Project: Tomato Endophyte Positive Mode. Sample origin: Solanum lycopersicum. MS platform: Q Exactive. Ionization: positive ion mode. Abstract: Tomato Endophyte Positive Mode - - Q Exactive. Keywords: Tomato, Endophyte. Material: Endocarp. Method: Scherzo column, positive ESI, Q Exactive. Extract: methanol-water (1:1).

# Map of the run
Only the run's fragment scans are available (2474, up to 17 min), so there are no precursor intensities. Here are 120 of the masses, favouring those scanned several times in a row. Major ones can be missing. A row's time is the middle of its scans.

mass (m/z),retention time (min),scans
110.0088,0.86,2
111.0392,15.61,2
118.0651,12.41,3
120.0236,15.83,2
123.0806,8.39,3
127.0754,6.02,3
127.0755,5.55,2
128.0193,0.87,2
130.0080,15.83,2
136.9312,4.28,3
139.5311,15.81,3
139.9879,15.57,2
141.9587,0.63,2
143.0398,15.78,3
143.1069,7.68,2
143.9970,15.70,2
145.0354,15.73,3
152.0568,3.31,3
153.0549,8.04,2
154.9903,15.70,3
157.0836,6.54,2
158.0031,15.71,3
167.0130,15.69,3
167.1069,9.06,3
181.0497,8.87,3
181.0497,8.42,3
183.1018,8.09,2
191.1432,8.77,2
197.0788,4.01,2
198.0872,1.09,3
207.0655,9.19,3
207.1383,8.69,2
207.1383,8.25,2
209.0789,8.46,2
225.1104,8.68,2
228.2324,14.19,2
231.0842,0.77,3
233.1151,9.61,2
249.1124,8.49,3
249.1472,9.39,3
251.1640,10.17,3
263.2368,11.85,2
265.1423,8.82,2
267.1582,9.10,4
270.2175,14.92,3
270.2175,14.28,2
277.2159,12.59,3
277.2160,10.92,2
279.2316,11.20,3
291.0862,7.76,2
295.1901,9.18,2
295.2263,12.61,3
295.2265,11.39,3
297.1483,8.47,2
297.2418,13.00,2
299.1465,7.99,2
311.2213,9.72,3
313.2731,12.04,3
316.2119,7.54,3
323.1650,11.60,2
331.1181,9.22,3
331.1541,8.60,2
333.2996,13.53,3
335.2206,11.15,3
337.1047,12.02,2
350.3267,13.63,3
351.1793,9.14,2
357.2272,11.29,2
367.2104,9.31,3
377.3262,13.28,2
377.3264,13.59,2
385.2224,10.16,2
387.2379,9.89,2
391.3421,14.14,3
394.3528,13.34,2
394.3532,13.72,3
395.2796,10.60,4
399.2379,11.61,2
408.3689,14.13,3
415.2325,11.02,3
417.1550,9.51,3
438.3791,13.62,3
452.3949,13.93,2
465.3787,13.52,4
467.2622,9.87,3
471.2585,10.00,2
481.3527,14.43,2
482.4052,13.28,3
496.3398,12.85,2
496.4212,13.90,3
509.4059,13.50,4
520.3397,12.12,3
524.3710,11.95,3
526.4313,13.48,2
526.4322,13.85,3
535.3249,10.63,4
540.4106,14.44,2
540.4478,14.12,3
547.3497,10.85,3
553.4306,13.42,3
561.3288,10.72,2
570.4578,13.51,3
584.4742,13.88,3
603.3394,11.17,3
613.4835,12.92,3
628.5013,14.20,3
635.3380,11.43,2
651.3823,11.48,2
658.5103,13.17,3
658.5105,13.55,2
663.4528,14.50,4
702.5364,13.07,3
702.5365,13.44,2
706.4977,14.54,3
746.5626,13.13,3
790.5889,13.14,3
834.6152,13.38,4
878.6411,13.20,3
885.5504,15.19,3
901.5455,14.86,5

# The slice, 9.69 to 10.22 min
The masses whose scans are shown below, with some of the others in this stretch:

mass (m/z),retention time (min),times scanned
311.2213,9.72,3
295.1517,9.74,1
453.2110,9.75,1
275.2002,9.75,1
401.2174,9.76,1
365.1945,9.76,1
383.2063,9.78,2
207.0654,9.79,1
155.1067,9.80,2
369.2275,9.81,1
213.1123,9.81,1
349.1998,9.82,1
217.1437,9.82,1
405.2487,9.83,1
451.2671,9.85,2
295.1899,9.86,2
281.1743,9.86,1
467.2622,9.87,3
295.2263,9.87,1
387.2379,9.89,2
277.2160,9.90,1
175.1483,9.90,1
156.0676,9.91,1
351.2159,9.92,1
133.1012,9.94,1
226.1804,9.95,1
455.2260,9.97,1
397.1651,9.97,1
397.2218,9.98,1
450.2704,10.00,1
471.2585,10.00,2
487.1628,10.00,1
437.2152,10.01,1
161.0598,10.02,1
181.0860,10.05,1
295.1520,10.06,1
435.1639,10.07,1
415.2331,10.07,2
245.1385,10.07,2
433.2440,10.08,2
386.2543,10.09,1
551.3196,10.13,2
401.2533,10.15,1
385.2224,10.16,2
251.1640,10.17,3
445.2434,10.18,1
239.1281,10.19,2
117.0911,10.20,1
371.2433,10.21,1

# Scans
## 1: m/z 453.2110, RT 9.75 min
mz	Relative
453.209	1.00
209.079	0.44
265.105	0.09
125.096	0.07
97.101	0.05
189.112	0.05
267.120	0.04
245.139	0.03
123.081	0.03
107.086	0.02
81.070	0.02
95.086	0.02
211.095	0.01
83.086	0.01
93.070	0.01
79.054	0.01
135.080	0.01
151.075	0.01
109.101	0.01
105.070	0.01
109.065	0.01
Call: C21H34NaO9+; most likely C21H34O9 as [M+Na]+. No structure assigned.
Assigned peaks:
- m/z 453.209 C21H34NaO9+ (precursor)
- m/z 267.120 C12H20NaO5+ (loss of C9H14O4)
- m/z 265.105 C12H18NaO5+ (loss of C9H16O4)
- m/z 245.139 C12H21O5+
- m/z 209.079 C9H14NaO4+
- m/z 189.112 C9H17O4+
- m/z 125.096 C8H13O+
- m/z 123.081 C8H11O+
- m/z 107.086 C8H11+
- m/z 97.101 C7H13+
- m/z 81.070 C6H9+

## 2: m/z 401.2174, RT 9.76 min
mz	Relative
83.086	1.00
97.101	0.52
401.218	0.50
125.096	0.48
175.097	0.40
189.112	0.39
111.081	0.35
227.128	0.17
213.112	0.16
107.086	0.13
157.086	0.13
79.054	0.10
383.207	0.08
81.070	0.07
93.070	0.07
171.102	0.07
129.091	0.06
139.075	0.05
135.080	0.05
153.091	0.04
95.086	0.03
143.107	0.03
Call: Ion formula probably C20H33O8+.
Assigned peaks:
- m/z 401.218 C20H33O8+ (precursor)
- m/z 383.207 C20H31O7+ (loss of H2O)
- m/z 227.128 C12H19O4+ (loss of C8H14O4)
- m/z 213.112 C11H17O4+ (loss of C9H16O4)
- m/z 189.112 C9H17O4+
- m/z 175.097 C8H15O4+
- m/z 171.102 C9H15O3+
- m/z 157.086 C8H13O3+
- m/z 139.075 C8H11O2+
- m/z 135.080 C9H11O+
- m/z 129.091 C7H13O2+
- m/z 125.096 C8H13O+
- m/z 111.081 C7H11O+
- m/z 107.086 C8H11+
- m/z 97.101 C7H13+
- m/z 93.070 C7H9+
- m/z 83.086 C6H11+
- m/z 81.070 C6H9+
- m/z 79.054 C6H7+

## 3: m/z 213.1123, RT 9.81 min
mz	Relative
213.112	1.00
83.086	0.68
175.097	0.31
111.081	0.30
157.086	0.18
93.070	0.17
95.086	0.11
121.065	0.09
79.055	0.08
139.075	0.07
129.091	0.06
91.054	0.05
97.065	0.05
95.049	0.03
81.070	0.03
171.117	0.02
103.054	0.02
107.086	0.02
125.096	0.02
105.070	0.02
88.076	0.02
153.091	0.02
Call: Ion formula C11H17O4+; adduct and structure open.
Assigned peaks:
- m/z 213.112 C11H17O4+ (precursor)
- m/z 175.097 C8H15O4+ (loss of C3H2)
- m/z 157.086 C8H13O3+ (loss of C3H4O)
- m/z 139.075 C8H11O2+ (loss of C3H6O2)
- m/z 129.091 C7H13O2+ (loss of C4H4O2)
- m/z 121.065 C8H9O+ (loss of C3H8O3)
- m/z 111.081 C7H11O+ (loss of C4H6O3)
- m/z 97.065 C6H9O+ (loss of C5H8O3)
- m/z 95.086 C7H11+ (loss of C4H6O4)
- m/z 95.049 C6H7O+ (loss of C5H10O3)
- m/z 93.070 C7H9+ (loss of C4H8O4)
- m/z 91.054 C7H7+ (loss of C4H10O4)
- m/z 83.086 C6H11+ (loss of C5H6O4)
- m/z 79.055 C6H7+ (loss of C5H10O4)

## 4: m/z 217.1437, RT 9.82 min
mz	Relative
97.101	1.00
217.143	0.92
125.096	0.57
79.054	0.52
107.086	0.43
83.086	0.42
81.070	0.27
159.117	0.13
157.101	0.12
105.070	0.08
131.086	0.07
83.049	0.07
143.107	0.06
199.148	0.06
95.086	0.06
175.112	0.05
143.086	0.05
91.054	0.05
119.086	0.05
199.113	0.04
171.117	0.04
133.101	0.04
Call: Ion formula C11H21O4+; adduct and structure open.
Assigned peaks:
- m/z 217.143 C11H21O4+ (precursor)
- m/z 143.107 C8H15O2+ (loss of C3H6O2)
- m/z 131.086 C10H11+
- m/z 125.096 C8H13O+ (loss of C3H8O3)
- m/z 119.086 C9H11+
- m/z 107.086 C8H11+
- m/z 105.070 C8H9+
- m/z 97.101 C7H13+ (loss of C4H8O4)
- m/z 95.086 C7H11+ (loss of C4H10O4)
- m/z 91.054 C7H7+
- m/z 83.086 C6H11+ (loss of C5H10O4)
- m/z 83.049 C5H7O+ (loss of C6H14O3)
- m/z 81.070 C6H9+ (loss of C5H12O4)
- m/z 79.054 C6H7+

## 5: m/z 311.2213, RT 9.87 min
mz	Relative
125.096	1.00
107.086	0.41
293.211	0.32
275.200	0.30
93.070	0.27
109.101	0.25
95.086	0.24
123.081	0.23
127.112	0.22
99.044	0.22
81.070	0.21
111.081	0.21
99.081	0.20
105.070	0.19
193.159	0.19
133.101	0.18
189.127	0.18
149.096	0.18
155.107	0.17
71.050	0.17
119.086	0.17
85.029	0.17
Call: Ion formula C18H31O4+; adduct and structure open.
Assigned peaks:
- m/z 293.211 C18H29O3+ (loss of H2O)
- m/z 275.200 C18H27O2+ (loss of 2 H2O)
- m/z 193.159 C13H21O+ (loss of C5H10O3)
- m/z 155.107 C9H15O2+ (loss of C9H16O2)
- m/z 149.096 C10H13O+ (loss of C8H18O3)
- m/z 133.101 C10H13+ (loss of C8H18O4)
- m/z 127.112 C8H15O+ (loss of C10H16O3)
- m/z 125.096 C8H13O+ (loss of C10H18O3)
- m/z 123.081 C8H11O+ (loss of C10H20O3)
- m/z 119.086 C9H11+ (loss of C9H20O4)
- m/z 111.081 C7H11O+
- m/z 109.101 C8H13+
- m/z 107.086 C8H11+
- m/z 105.070 C8H9+
- m/z 99.081 C6H11O+
- m/z 99.044 C5H7O2+
- m/z 95.086 C7H11+
- m/z 93.070 C7H9+
- m/z 85.029 C4H5O2+
- m/z 81.070 C6H9+
- m/z 71.050 C4H7O+

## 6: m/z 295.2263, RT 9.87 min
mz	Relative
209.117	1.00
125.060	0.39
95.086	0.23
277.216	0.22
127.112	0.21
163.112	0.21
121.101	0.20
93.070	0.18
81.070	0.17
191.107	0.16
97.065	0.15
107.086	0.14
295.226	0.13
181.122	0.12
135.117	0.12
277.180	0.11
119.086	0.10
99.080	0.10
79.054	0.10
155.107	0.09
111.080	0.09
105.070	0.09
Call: Ion formula C18H31O3+; adduct and structure open.
Assigned peaks:
- m/z 295.226 C18H31O3+ (precursor)
- m/z 277.216 C18H29O2+ (loss of H2O)
- m/z 209.117 C12H17O3+ (loss of C6H14)
- m/z 181.122 C11H17O2+ (loss of C7H14O)
- m/z 163.112 C11H15O+ (loss of C7H16O2)
- m/z 155.107 C9H15O2+ (loss of C9H16O)
- m/z 135.117 C10H15+ (loss of C8H16O3)
- m/z 127.112 C8H15O+ (loss of C10H16O2)
- m/z 125.060 C7H9O2+ (loss of C11H22O)
- m/z 121.101 C9H13+ (loss of C9H18O3)
- m/z 119.086 C9H11+ (loss of C9H20O3)
- m/z 111.080 C7H11O+ (loss of C11H20O2)
- m/z 107.086 C8H11+ (loss of C10H20O3)
- m/z 105.070 C8H9+ (loss of C10H22O3)
- m/z 99.080 C6H11O+ (loss of C12H20O2)
- m/z 97.065 C6H9O+ (loss of C12H22O2)
- m/z 95.086 C7H11+
- m/z 93.070 C7H9+
- m/z 81.070 C6H9+
- m/z 79.054 C6H7+

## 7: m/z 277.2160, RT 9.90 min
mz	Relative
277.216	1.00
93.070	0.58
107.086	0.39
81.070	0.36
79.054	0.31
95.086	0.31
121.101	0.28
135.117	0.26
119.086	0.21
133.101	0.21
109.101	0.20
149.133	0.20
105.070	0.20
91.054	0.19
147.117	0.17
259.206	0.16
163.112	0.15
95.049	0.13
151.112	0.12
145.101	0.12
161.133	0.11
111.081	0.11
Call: Ion formula C18H29O2+; adduct and structure open.
Assigned peaks:
- m/z 277.216 C18H29O2+ (precursor)
- m/z 259.206 C18H27O+ (loss of H2O)
- m/z 163.112 C11H15O+ (loss of C7H14O)
- m/z 161.133 C12H17+ (loss of C6H12O2)
- m/z 151.112 C10H15O+ (loss of C8H14O)
- m/z 149.133 C11H17+ (loss of C7H12O2)
- m/z 147.117 C11H15+ (loss of C7H14O2)
- m/z 145.101 C11H13+ (loss of C7H16O2)
- m/z 135.117 C10H15+ (loss of C8H14O2)
- m/z 133.101 C10H13+ (loss of C8H16O2)
- m/z 121.101 C9H13+ (loss of C9H16O2)
- m/z 119.086 C9H11+ (loss of C9H18O2)
- m/z 111.081 C7H11O+ (loss of C11H18O)
- m/z 109.101 C8H13+ (loss of C10H16O2)
- m/z 107.086 C8H11+ (loss of C10H18O2)
- m/z 105.070 C8H9+ (loss of C10H20O2)
- m/z 95.086 C7H11+ (loss of C11H18O2)
- m/z 95.049 C6H7O+ (loss of C12H22O)
- m/z 93.070 C7H9+ (loss of C11H20O2)
- m/z 91.054 C7H7+ (loss of C11H22O2)
- m/z 81.070 C6H9+ (loss of C12H20O2)
- m/z 79.054 C6H7+ (loss of C12H22O2)

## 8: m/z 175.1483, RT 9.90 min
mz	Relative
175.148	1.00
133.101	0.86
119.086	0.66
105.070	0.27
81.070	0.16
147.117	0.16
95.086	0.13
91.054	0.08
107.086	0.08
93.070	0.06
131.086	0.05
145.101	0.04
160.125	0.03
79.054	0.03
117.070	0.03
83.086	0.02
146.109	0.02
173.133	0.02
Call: Ion formula C13H19+; adduct and structure open.
Assigned peaks:
- m/z 175.148 C13H19+ (precursor)
- m/z 147.117 C11H15+ (loss of C2H4)
- m/z 145.101 C11H13+ (loss of C2H6)
- m/z 133.101 C10H13+ (loss of C3H6)
- m/z 131.086 C10H11+ (loss of C3H8)
- m/z 119.086 C9H11+ (loss of C4H8)
- m/z 107.086 C8H11+ (loss of C5H8)
- m/z 105.070 C8H9+ (loss of C5H10)
- m/z 95.086 C7H11+ (loss of C6H8)
- m/z 93.070 C7H9+ (loss of C6H10)
- m/z 91.054 C7H7+ (loss of C6H12)
- m/z 81.070 C6H9+ (loss of C7H10)
Candidates for C13H20O [M+H-H2O]+, with the chance of each:
- 2,5,5-trimethyl-1,3,6,7-tetrahydronaphthalen-2-ol, CC1(O)CC=C2C(=CCCC2(C)C)C1, p=0.12
- CC1=CC2=CC(O)CC(C)(C)C2CC1 (in silico), p=0.03
- not listed, p=0.85

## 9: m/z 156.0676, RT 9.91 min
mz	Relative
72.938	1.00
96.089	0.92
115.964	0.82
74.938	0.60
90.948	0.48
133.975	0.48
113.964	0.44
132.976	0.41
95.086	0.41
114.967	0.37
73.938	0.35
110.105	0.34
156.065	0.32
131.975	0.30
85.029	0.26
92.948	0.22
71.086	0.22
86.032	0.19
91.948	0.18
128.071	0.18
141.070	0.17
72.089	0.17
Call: Fragments with one fitting formula: 85.029 C4H5O2+. Formula: undetermined. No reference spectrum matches.

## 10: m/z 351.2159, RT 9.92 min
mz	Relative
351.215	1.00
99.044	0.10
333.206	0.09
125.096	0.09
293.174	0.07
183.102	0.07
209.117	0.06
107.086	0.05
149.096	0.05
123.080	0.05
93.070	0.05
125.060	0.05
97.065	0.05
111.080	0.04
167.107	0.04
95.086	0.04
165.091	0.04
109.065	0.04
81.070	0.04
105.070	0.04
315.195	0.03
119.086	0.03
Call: Ion formula C20H31O5+; adduct and structure open.
Assigned peaks:
- m/z 351.215 C20H31O5+ (precursor)
- m/z 333.206 C20H29O4+ (loss of H2O)
- m/z 315.195 C20H27O3+ (loss of 2 H2O)
- m/z 293.174 C17H25O4+ (loss of C3H6O)
- m/z 209.117 C12H17O3+ (loss of C8H14O2)
- m/z 183.102 C10H15O3+ (loss of C10H16O2)
- m/z 167.107 C10H15O2+ (loss of C10H16O3)
- m/z 165.091 C10H13O2+ (loss of C10H18O3)
- m/z 149.096 C10H13O+
- m/z 125.096 C8H13O+
- m/z 125.060 C7H9O2+
- m/z 123.080 C8H11O+
- m/z 119.086 C9H11+
- m/z 111.080 C7H11O+
- m/z 109.065 C7H9O+
- m/z 107.086 C8H11+
- m/z 105.070 C8H9+
- m/z 99.044 C5H7O2+
- m/z 97.065 C6H9O+
- m/z 95.086 C7H11+
- m/z 93.070 C7H9+
- m/z 81.070 C6H9+

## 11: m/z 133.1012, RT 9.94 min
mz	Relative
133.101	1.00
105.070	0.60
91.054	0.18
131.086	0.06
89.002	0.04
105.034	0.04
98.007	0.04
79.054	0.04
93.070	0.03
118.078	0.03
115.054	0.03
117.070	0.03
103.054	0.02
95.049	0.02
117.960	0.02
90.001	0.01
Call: Ion formula C10H13+; adduct and structure open.
Assigned peaks:
- m/z 133.101 C10H13+ (precursor)
- m/z 117.070 C9H9+ (loss of CH4)
- m/z 105.070 C8H9+ (loss of C2H4)
- m/z 103.054 C8H7+ (loss of C2H6)
- m/z 93.070 C7H9+ (loss of C3H4)
- m/z 91.054 C7H7+ (loss of C3H6)
- m/z 79.054 C6H7+ (loss of C4H6)

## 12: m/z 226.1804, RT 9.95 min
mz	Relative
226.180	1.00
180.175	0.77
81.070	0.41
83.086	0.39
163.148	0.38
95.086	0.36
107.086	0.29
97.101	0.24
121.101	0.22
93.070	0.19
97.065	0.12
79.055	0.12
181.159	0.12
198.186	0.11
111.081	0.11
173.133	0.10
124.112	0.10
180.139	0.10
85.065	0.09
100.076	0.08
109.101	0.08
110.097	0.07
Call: Level 3: related to the [M+H-H2O]+ ion of Brassylic acid, O=C(O)CCCCCCCCCCCC(=O)O, with +HN -O (-0.9840 Da). (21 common, 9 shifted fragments) That gives C13H24NO2+. Most simply O replaced by NH (such as acid to amide), position undetermined. Treat the relationship as a lead only.
Assigned peaks:
- m/z 226.180 C13H24NO2+ (precursor)
- m/z 181.159 C12H21O+ (loss of CH3NO)
- m/z 180.175 C12H22N+ (loss of CH2O2)
- m/z 173.133 C13H17+ (loss of 2 H2O + NH3)
- m/z 163.148 C12H19+ (loss of CH5NO2)
- m/z 124.112 C8H14N+ (loss of C5H10O2)
- m/z 121.101 C9H13+ (loss of C4H11NO2)
- m/z 111.081 C7H11O+ (loss of C6H13NO)
- m/z 110.097 C7H12N+ (loss of C6H12O2)
- m/z 109.101 C8H13+ (loss of C5H11NO2)
- m/z 107.086 C8H11+ (loss of C5H13NO2)
- m/z 100.076 C5H10NO+ (loss of C8H14O)
- m/z 97.101 C7H13+ (loss of C6H11NO2)
- m/z 97.065 C6H9O+ (loss of C7H15NO)
- m/z 95.086 C7H11+ (loss of C6H13NO2)
- m/z 93.070 C7H9+ (loss of C6H15NO2)
- m/z 85.065 C5H9O+ (loss of C8H15NO)
- m/z 83.086 C6H11+ (loss of C7H13NO2)
- m/z 81.070 C6H9+ (loss of C7H15NO2)
- m/z 79.055 C6H7+ (loss of C7H17NO2)

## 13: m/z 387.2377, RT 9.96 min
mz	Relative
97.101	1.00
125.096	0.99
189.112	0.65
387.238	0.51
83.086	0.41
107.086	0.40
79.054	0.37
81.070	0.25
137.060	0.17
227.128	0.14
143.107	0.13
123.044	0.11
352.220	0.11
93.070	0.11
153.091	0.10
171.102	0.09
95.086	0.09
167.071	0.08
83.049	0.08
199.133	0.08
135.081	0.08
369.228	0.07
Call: C20H35O7+; most likely C20H34O7 as [M+H]+. No structure assigned.
Assigned peaks:
- m/z 387.238 C20H35O7+ (precursor)
- m/z 369.228 C20H33O6+ (loss of H2O)
- m/z 227.128 C12H19O4+ (loss of C8H16O3)
- m/z 199.133 C11H19O3+ (loss of C9H16O4)
- m/z 189.112 C9H17O4+ (loss of C11H18O3)
- m/z 171.102 C9H15O3+
- m/z 167.071 C9H11O3+
- m/z 153.091 C9H13O2+
- m/z 143.107 C8H15O2+
- m/z 137.060 C8H9O2+
- m/z 135.081 C9H11O+
- m/z 125.096 C8H13O+
- m/z 123.044 C7H7O2+
- m/z 107.086 C8H11+
- m/z 97.101 C7H13+
- m/z 95.086 C7H11+
- m/z 93.070 C7H9+
- m/z 83.086 C6H11+
- m/z 83.049 C5H7O+
- m/z 81.070 C6H9+
- m/z 79.054 C6H7+
Candidates for C20H34O7 [M+H]+, with the chance of each:
- CCOC(=O)CCCCCCCC(=O)OC(=O)CCCCCCCC(=O)O (in silico), p=0.14
- not listed, p=0.86

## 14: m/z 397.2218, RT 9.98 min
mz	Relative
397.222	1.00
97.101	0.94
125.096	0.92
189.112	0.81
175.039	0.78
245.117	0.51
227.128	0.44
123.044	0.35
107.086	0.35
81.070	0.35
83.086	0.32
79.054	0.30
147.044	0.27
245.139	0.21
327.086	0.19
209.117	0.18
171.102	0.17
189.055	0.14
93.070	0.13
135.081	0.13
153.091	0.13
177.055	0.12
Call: Ion formula C21H33O7+; adduct and structure open. This ion alone may not settle the call.
Assigned peaks:
- m/z 397.222 C21H33O7+ (precursor)
- m/z 245.139 C12H21O5+ (loss of C9H12O2)
- m/z 227.128 C12H19O4+ (loss of C9H14O3)
- m/z 209.117 C12H17O3+ (loss of C9H16O4)
- m/z 189.112 C9H17O4+
- m/z 189.055 C11H9O3+
- m/z 177.055 C10H9O3+
- m/z 175.039 C10H7O3+
- m/z 171.102 C9H15O3+
- m/z 153.091 C9H13O2+
- m/z 147.044 C9H7O2+
- m/z 135.081 C9H11O+
- m/z 125.096 C8H13O+
- m/z 123.044 C7H7O2+
- m/z 107.086 C8H11+
- m/z 97.101 C7H13+
- m/z 93.070 C7H9+
- m/z 83.086 C6H11+
- m/z 81.070 C6H9+
- m/z 79.054 C6H7+

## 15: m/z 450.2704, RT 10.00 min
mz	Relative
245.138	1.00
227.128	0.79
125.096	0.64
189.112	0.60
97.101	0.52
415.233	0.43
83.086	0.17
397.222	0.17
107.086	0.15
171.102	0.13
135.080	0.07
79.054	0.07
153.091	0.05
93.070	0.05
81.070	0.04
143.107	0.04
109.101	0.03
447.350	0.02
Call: Ion formula probably C21H40NO9+.
Assigned peaks:
- m/z 415.233 C21H35O8+ (loss of H2O + NH3)
- m/z 397.222 C21H33O7+ (loss of 2 H2O + NH3)
- m/z 245.138 C12H21O5+
- m/z 227.128 C12H19O4+
- m/z 189.112 C9H17O4+
- m/z 171.102 C9H15O3+
- m/z 153.091 C9H13O2+
- m/z 135.080 C9H11O+
- m/z 125.096 C8H13O+
- m/z 107.086 C8H11+
- m/z 97.101 C7H13+
- m/z 93.070 C7H9+
- m/z 83.086 C6H11+
- m/z 81.070 C6H9+
- m/z 79.054 C6H7+

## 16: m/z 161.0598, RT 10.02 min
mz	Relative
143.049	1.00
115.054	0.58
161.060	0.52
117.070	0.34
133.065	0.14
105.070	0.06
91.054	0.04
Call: C10H9O2+; most likely C10H8O2 as [M+H]+. No structure assigned.
Assigned peaks:
- m/z 161.060 C10H9O2+ (precursor)
- m/z 143.049 C10H7O+ (loss of H2O)
- m/z 133.065 C9H9O+ (loss of CO)
- m/z 117.070 C9H9+ (loss of CO2)
- m/z 115.054 C9H7+ (loss of CH2O2)
- m/z 105.070 C8H9+ (loss of C2O2)
- m/z 91.054 C7H7+ (loss of C3H2O2)

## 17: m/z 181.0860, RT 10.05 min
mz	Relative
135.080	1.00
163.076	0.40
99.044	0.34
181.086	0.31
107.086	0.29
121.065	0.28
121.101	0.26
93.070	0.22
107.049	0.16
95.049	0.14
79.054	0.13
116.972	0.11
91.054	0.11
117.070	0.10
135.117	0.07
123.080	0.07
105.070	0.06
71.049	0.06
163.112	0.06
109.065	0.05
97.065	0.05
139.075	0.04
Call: Ion formula C10H13O3+; adduct and structure open.
Assigned peaks:
- m/z 181.086 C10H13O3+ (precursor)
- m/z 163.076 C10H11O2+ (loss of H2O)
- m/z 135.080 C9H11O+ (loss of CH2O2)
- m/z 123.080 C8H11O+ (loss of C2H2O2)
- m/z 121.065 C8H9O+ (loss of C2H4O2)
- m/z 117.070 C9H9+ (loss of CH2O2 + H2O)
- m/z 109.065 C7H9O+ (loss of C3H4O2)
- m/z 107.086 C8H11+ (loss of C2H2O3)
- m/z 107.049 C7H7O+ (loss of C3H6O2)
- m/z 105.070 C8H9+ (loss of C2H4O3)
- m/z 99.044 C5H7O2+ (loss of C5H6O)
- m/z 97.065 C6H9O+ (loss of C4H4O2)
- m/z 95.049 C6H7O+ (loss of C4H6O2)
- m/z 93.070 C7H9+ (loss of C3H4O3)
- m/z 91.054 C7H7+ (loss of C3H6O3)
- m/z 79.054 C6H7+ (loss of C4H6O3)
- m/z 71.049 C4H7O+ (loss of C6H6O2)

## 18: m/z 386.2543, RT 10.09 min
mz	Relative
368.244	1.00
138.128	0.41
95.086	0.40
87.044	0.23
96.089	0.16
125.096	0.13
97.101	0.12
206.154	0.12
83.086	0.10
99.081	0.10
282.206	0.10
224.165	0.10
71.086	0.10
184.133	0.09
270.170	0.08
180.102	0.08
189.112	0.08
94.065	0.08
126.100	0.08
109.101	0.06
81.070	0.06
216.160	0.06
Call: C20H36NO6+; most likely C20H35NO6 as [M+H]+. No structure assigned.
Assigned peaks:
- m/z 368.244 C20H34NO5+ (loss of H2O)
- m/z 282.206 C16H28NO3+ (loss of C4H8O3)
- m/z 270.170 C14H24NO4+ (loss of C6H12O2)
- m/z 224.165 C13H22NO2+ (loss of C7H14O4)
- m/z 216.160 C11H22NO3+ (loss of C9H14O3)
- m/z 206.154 C13H20NO+ (loss of C7H16O5)
- m/z 189.112 C9H17O4+ (loss of C11H19NO2)
- m/z 184.133 C10H18NO2+
- m/z 180.102 C10H14NO2+
- m/z 138.128 C9H16N+
- m/z 125.096 C8H13O+
- m/z 109.101 C8H13+
- m/z 99.081 C6H11O+
- m/z 97.101 C7H13+
- m/z 95.086 C7H11+
- m/z 94.065 C6H8N+
- m/z 87.044 C4H7O2+
- m/z 83.086 C6H11+
- m/z 81.070 C6H9+
- m/z 71.086 C5H11+

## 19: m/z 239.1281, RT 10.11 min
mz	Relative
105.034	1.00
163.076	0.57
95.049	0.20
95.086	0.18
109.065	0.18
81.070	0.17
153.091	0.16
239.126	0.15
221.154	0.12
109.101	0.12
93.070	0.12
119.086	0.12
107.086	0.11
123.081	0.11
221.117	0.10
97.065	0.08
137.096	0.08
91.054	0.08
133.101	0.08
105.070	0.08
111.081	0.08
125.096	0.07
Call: C13H19O4+; most likely C13H18O4 as [M+H]+. No structure assigned. Likely class: Benzene and substituted derivatives.
Assigned peaks:
- m/z 239.126 C13H19O4+ (precursor)
- m/z 221.117 C13H17O3+ (loss of H2O)
- m/z 163.076 C10H11O2+ (loss of C3H8O2)
- m/z 153.091 C9H13O2+ (loss of C4H6O2)
- m/z 137.096 C9H13O+ (loss of C4H6O3)
- m/z 133.101 C10H13+ (loss of C3H6O4)
- m/z 125.096 C8H13O+ (loss of C5H6O3)
- m/z 123.081 C8H11O+ (loss of C5H8O3)
- m/z 119.086 C9H11+ (loss of C4H8O4)
- m/z 111.081 C7H11O+ (loss of C6H8O3)
- m/z 109.101 C8H13+ (loss of C5H6O4)
- m/z 109.065 C7H9O+ (loss of C6H10O3)
- m/z 107.086 C8H11+ (loss of C5H8O4)
- m/z 105.070 C8H9+ (loss of C5H10O4)
- m/z 105.034 C7H5O+ (loss of C6H14O3)
- m/z 97.065 C6H9O+ (loss of C7H10O3)
- m/z 95.086 C7H11+ (loss of C6H8O4)
- m/z 95.049 C6H7O+ (loss of C7H12O3)
- m/z 93.070 C7H9+ (loss of C6H10O4)
- m/z 91.054 C7H7+ (loss of C6H12O4)
- m/z 81.070 C6H9+ (loss of C7H10O4)

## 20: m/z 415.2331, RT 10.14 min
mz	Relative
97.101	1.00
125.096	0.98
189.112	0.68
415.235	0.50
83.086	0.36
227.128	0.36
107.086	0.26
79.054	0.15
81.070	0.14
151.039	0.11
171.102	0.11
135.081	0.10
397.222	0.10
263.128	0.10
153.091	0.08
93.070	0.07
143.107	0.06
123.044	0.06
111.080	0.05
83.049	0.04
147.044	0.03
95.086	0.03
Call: Ion formula C21H35O8+; adduct and structure open.
Assigned peaks:
- m/z 415.235 C21H35O8+ (precursor)
- m/z 397.222 C21H33O7+ (loss of H2O)
- m/z 227.128 C12H19O4+ (loss of C9H16O4)
- m/z 189.112 C9H17O4+
- m/z 171.102 C9H15O3+
- m/z 153.091 C9H13O2+
- m/z 151.039 C8H7O3+
- m/z 143.107 C8H15O2+
- m/z 135.081 C9H11O+
- m/z 125.096 C8H13O+
- m/z 123.044 C7H7O2+
- m/z 111.080 C7H11O+
- m/z 107.086 C8H11+
- m/z 97.101 C7H13+
- m/z 93.070 C7H9+
- m/z 83.086 C6H11+
- m/z 83.049 C5H7O+
- m/z 81.070 C6H9+
- m/z 79.054 C6H7+

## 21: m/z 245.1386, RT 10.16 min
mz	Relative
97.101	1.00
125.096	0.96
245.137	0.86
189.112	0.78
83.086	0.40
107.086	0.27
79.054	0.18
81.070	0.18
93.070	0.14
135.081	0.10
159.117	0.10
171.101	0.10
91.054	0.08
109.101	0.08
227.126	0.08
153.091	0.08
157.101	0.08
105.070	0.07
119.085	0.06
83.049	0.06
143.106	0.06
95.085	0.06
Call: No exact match. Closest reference: Diethyl 2-methyl-3-oxosuccinate, CCOC(=O)C(=O)C(C)C(=O)OCC ([M+H]+ 203.0914), shifted by +42.0470 (+C3H6). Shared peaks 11, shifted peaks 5. So [M+H]+ of C12H20O5. The link is tentative.
Assigned peaks:
- m/z 245.137 C12H21O5+ (precursor)
- m/z 189.112 C9H17O4+ (loss of C3H4O)
- m/z 153.091 C9H13O2+ (loss of C3H8O3)
- m/z 135.081 C9H11O+
- m/z 125.096 C8H13O+ (loss of C4H8O4)
- m/z 109.101 C8H13+ (loss of C4H8O5)
- m/z 107.086 C8H11+ (loss of C4H10O5)
- m/z 97.101 C7H13+ (loss of C5H8O5)
- m/z 93.070 C7H9+ (loss of C5H12O5)
- m/z 83.086 C6H11+ (loss of C6H10O5)
- m/z 81.070 C6H9+ (loss of C6H12O5)
- m/z 79.054 C6H7+ (loss of C6H14O5)

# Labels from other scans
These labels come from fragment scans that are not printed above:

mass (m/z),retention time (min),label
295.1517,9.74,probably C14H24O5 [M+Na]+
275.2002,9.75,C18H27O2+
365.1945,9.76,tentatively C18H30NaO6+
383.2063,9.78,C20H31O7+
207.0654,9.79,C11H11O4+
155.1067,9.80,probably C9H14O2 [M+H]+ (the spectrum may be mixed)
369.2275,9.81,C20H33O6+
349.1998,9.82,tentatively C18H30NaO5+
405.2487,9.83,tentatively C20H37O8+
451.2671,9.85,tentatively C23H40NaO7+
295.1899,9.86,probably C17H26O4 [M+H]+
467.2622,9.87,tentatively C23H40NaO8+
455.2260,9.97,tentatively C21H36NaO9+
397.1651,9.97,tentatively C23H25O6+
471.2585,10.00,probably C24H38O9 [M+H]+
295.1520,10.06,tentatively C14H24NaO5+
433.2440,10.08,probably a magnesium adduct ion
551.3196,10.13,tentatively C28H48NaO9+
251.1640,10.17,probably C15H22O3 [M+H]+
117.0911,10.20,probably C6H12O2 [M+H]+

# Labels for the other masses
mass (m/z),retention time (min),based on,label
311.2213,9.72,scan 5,C18H31O4+
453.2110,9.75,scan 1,probably C21H34O9 [M+Na]+
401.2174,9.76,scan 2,tentatively C20H33O8+
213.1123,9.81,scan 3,C11H17O4+
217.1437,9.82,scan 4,C11H21O4+
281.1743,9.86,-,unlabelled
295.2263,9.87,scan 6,C18H31O3+
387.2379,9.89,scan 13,probably C20H34O7 [M+H]+
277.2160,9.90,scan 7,C18H29O2+
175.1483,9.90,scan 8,C13H19+
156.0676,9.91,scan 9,unlabelled
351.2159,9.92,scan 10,C20H31O5+
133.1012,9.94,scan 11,C10H13+
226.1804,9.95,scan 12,C13H24NO2+
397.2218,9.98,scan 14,probably C21H33O7+
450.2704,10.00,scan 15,tentatively C21H40NO9+
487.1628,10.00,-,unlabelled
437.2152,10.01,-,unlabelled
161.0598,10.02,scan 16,probably C10H8O2 [M+H]+
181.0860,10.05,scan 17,C10H13O3+
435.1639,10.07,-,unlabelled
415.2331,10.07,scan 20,C21H35O8+
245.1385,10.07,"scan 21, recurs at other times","probably C12H20O5 [M+H]+ (perhaps background, or a peak's tail)"
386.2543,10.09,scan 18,probably C20H35NO6 [M+H]+
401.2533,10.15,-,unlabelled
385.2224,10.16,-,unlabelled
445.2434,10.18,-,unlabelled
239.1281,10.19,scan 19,probably C13H18O4 [M+H]+
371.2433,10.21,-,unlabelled